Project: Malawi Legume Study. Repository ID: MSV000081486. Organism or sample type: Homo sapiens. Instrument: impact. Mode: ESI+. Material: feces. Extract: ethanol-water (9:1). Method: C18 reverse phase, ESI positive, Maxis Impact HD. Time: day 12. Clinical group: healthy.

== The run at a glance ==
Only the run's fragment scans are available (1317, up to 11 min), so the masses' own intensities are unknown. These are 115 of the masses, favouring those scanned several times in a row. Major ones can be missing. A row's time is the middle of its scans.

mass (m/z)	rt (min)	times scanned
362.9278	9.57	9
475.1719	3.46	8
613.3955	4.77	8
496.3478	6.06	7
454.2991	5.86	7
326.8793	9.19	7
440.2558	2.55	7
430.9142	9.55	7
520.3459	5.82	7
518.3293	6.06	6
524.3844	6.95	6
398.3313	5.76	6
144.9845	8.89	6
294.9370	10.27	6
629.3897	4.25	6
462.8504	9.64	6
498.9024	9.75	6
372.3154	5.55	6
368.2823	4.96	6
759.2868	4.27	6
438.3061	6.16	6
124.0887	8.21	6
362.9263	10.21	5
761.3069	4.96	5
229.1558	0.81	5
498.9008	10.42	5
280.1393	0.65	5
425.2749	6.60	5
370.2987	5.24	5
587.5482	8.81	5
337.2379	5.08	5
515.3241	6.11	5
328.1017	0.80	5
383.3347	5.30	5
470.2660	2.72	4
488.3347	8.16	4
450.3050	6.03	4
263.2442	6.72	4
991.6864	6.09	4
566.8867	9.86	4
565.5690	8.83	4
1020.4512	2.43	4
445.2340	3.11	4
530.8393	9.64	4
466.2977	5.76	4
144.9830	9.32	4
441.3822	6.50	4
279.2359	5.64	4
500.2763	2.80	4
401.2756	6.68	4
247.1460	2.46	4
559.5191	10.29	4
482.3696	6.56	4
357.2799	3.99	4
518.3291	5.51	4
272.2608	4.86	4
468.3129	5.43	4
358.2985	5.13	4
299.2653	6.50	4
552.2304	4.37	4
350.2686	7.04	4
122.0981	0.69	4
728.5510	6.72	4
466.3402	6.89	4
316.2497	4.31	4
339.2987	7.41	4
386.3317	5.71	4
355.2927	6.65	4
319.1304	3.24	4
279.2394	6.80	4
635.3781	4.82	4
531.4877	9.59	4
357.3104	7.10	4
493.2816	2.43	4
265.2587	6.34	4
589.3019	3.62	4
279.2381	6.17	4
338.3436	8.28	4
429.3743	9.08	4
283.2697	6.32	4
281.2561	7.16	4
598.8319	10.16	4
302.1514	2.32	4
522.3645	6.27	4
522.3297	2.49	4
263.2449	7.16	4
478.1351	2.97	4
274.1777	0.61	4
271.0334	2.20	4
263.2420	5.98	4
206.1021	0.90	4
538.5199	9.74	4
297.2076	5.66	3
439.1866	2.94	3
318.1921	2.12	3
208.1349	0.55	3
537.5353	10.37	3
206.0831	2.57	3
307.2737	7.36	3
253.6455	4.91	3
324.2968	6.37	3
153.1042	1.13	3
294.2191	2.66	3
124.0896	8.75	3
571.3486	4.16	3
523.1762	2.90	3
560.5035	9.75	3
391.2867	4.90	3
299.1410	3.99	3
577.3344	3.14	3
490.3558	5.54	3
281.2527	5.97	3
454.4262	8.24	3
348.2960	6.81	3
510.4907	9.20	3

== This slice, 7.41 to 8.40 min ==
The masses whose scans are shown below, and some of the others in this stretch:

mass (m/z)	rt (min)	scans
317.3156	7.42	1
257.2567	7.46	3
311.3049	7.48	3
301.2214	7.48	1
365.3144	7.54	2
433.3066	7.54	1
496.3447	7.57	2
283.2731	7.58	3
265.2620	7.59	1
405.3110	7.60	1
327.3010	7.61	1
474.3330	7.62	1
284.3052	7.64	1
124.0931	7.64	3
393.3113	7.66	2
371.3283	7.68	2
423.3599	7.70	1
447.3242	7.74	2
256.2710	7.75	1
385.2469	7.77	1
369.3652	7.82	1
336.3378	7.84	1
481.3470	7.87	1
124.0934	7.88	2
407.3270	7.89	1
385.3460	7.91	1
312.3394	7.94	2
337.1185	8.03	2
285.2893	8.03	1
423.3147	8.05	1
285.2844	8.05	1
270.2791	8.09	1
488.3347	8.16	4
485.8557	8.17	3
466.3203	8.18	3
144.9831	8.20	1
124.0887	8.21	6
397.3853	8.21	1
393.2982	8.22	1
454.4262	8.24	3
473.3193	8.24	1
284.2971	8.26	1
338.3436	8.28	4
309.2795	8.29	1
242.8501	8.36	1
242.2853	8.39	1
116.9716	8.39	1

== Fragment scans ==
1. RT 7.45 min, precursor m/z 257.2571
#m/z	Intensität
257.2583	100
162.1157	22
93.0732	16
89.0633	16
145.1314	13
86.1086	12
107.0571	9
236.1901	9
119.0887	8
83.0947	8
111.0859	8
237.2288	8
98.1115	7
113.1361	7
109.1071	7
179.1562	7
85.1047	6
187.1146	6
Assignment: Unknown.

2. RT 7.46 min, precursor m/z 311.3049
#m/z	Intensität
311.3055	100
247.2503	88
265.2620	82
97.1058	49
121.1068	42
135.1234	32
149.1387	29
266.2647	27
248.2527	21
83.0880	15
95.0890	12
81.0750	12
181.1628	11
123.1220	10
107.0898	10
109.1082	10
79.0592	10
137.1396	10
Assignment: Ion formula probably C19H39N2O+. This scan alone may not settle the call. Some main peaks are unassigned, so the spectrum may be mixed.

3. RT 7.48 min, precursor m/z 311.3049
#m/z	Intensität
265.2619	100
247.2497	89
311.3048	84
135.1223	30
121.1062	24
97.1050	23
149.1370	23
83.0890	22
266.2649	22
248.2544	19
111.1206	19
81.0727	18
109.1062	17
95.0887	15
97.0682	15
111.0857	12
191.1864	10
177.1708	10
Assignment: Ion formula probably C19H39N2O+. This scan alone may not settle the call. Some main peaks are unassigned, so the spectrum may be mixed.

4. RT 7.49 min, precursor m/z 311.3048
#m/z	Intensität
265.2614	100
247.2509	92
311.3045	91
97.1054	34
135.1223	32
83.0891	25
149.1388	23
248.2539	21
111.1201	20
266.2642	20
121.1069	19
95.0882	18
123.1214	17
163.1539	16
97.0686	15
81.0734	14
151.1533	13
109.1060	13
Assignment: Ion formula probably C19H39N2O+. This scan alone may not settle the call. Some main peaks are unassigned, so the spectrum may be mixed.

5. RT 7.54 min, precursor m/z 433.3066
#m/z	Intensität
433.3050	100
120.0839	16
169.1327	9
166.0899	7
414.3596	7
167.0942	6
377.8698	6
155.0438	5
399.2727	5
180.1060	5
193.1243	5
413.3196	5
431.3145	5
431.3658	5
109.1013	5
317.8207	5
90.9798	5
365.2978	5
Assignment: Composition C28H42NaO2+; not identified further. Another ion of the same compound would help confirm this.

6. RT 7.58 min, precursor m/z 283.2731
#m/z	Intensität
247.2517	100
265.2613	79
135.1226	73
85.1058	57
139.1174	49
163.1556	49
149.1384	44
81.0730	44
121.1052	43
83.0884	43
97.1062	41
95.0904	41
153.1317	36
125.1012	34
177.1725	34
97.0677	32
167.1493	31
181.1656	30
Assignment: Losses from the precursor: H2O to 265.2613, 2 H2O to 247.2517.

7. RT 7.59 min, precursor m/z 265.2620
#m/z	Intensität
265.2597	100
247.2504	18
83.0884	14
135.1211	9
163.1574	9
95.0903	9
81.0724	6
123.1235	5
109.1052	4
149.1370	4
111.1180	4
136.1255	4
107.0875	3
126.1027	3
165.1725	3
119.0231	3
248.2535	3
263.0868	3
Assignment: Losses from the precursor: H2O to 247.2504.

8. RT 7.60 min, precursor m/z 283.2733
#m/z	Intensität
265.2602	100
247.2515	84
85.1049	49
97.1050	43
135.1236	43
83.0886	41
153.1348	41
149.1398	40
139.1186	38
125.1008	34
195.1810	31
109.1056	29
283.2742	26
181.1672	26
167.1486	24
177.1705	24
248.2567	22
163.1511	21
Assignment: Losses from the precursor: 2 H2O to 247.2515.

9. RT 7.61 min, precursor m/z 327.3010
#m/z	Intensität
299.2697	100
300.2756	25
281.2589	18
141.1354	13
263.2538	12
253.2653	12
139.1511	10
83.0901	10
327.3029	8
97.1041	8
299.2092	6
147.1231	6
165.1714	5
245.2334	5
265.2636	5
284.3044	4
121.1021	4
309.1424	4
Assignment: Ion formula probably C19H39N2O2+.
Fragment ions:
327.3029 C19H39N2O2+ precursor
299.2697 C17H35N2O2+ loss of C2H4
281.2589 C17H33N2O+ loss of C2H6O
265.2636 C17H33N2+ loss of C2H6O2
253.2653 C16H33N2+ loss of C3H6O2
121.1021 C9H13+

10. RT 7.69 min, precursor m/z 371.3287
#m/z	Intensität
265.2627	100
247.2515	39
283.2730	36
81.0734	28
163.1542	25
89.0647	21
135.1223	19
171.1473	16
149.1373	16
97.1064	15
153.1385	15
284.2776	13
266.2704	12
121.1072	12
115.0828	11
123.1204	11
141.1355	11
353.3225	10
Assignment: Low-mass fragments fit 163.1542 C6H19N4O+, 153.1385 C9H17N2+.

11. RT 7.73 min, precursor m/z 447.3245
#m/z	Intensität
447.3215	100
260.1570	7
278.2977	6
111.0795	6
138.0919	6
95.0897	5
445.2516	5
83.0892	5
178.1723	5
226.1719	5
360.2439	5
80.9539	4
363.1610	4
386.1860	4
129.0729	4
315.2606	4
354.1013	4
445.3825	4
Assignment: Ion formula probably C26H48KO3+. Another ion of the same compound would help confirm this.

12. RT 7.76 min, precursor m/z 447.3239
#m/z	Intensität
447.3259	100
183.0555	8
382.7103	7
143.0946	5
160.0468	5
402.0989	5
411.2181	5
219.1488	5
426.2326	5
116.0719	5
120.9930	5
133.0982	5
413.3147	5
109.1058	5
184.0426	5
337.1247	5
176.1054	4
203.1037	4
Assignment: Ion formula probably C26H48KO3+. Another ion of the same compound would help confirm this.

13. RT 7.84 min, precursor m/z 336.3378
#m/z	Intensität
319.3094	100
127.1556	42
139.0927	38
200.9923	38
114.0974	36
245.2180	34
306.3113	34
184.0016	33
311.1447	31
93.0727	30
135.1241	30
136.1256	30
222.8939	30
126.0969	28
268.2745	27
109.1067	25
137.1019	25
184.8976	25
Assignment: Ion formula probably C21H42N3+. Some main peaks are unassigned, so the spectrum may be mixed.

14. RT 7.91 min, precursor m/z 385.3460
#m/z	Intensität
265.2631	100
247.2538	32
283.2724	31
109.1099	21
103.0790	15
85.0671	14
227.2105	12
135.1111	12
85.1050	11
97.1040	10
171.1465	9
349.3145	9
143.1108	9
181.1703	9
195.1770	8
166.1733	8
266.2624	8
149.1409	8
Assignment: Low-mass fragments fit 149.1409 C5H17N4O+.

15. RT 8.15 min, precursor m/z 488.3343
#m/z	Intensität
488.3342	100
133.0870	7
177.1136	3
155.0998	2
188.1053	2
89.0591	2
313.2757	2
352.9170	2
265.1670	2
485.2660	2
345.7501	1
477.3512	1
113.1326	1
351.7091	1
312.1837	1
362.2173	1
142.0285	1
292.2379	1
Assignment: Low-mass fragments fit 113.1326 C8H17+, 89.0591 C4H9O2+. Commonly read as 89.0591 (polyethylene glycol unit), though other structures fit.

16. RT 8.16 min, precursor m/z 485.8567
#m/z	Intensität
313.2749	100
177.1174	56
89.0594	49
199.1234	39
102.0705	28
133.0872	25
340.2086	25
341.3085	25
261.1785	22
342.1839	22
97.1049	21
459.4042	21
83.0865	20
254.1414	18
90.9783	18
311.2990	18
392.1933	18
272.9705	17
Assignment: Low-mass fragments fit 89.0594 C4H9O2+, 83.0865 C6H11+. Commonly read as 89.0594 (polyethylene glycol unit), though other structures fit.

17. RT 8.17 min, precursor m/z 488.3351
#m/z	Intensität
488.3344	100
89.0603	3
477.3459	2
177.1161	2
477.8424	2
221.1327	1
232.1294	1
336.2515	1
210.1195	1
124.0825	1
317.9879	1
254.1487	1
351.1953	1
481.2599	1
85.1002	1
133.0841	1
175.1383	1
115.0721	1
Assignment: Low-mass fragments fit 89.0603 C4H9O2+, 85.1002 C6H13+. Commonly read as 89.0603 (polyethylene glycol unit), though other structures fit.

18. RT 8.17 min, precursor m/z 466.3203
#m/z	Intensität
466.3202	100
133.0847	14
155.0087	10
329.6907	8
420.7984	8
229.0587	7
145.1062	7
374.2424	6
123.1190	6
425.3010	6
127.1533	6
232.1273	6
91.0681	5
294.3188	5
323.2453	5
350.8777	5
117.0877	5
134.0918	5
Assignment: Unassigned.

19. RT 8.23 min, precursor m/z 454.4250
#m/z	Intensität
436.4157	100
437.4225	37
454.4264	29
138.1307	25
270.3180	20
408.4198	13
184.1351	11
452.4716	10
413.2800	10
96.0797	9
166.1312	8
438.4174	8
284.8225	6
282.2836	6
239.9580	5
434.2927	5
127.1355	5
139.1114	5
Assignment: Composition C28H56NO3+; not identified further. This scan alone may not settle the call.
Ranked candidates for C28H55NO3 [M+H]+:
10-(octadecylamino)-10-oxodecanoic acid, CCCCCCCCCCCCCCCCCCNC(=O)CCCCCCCCC(=O)O: 0.29
other: 0.71
Fragment ions:
454.4264 C28H56NO3+ precursor
436.4157 C28H54NO2+ loss of H2O
408.4198 C27H54NO+ loss of CH2O2
139.1114 C9H15O+
96.0797 C6H10N+

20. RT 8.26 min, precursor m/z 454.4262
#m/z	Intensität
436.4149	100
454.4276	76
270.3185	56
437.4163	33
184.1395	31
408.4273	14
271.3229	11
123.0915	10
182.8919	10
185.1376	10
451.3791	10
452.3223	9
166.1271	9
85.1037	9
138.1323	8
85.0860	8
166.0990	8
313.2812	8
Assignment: Composition C28H56NO3+; not identified further.

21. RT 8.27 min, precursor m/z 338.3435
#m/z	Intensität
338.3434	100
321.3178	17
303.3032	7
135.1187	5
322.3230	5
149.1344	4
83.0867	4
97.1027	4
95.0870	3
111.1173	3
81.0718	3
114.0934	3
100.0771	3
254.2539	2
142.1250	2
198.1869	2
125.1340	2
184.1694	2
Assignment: Composition C22H44NO+; not identified further. This scan alone may not settle the call.

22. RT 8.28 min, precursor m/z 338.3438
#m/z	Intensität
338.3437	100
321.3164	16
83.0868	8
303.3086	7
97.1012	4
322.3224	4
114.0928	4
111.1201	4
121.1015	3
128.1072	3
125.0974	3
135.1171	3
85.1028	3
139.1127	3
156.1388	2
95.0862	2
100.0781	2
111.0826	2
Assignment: Ion C22H44NO+, likely [M+H]+ of C22H43NO; structure open. Class: Fatty Acyls.
Fragment ions:
338.3437 C22H44NO+ precursor
321.3164 C22H41O+ loss of NH3
156.1388 C9H18NO+
139.1127 C9H15O+
135.1171 C10H15+
128.1072 C7H14NO+
125.0974 C8H13O+
121.1015 C9H13+
97.1012 C7H13+
95.0862 C7H11+
83.0868 C6H11+

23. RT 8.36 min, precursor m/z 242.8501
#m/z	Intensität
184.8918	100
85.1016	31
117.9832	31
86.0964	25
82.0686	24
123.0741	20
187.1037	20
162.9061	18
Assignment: No annotation.

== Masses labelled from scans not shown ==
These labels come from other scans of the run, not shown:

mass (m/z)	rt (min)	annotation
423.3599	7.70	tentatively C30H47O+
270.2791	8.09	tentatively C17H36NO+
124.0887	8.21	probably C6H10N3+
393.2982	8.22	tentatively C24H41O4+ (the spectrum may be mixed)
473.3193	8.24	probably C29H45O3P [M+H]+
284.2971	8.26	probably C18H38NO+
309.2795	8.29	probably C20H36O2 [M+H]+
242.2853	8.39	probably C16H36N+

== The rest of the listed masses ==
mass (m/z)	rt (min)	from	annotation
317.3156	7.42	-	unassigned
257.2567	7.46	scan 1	unassigned
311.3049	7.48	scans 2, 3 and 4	tentatively C19H39N2O+ (the spectrum may be mixed)
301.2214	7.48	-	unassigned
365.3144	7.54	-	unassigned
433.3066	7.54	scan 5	probably C28H42NaO2+
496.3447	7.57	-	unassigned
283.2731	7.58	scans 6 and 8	unassigned
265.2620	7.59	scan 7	unassigned
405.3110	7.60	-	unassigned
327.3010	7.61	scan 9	tentatively C19H39N2O2+
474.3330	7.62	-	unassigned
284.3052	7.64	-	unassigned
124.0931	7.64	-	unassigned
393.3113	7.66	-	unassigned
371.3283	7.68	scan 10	unassigned
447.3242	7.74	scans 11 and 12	tentatively C26H48KO3+
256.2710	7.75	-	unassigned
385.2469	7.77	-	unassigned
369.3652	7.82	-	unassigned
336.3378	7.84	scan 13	tentatively C21H42N3+ (the spectrum may be mixed)
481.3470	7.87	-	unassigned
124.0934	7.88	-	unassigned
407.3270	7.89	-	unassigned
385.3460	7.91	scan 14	unassigned
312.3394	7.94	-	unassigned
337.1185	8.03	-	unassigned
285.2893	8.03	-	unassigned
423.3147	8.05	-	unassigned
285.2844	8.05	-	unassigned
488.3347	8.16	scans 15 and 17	unassigned
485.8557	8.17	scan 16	unassigned
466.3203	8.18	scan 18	unassigned
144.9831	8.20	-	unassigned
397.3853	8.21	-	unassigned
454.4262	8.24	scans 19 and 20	probably C28H56NO3+
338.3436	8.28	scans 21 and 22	probably C22H43NO [M+H]+
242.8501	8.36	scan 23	unassigned
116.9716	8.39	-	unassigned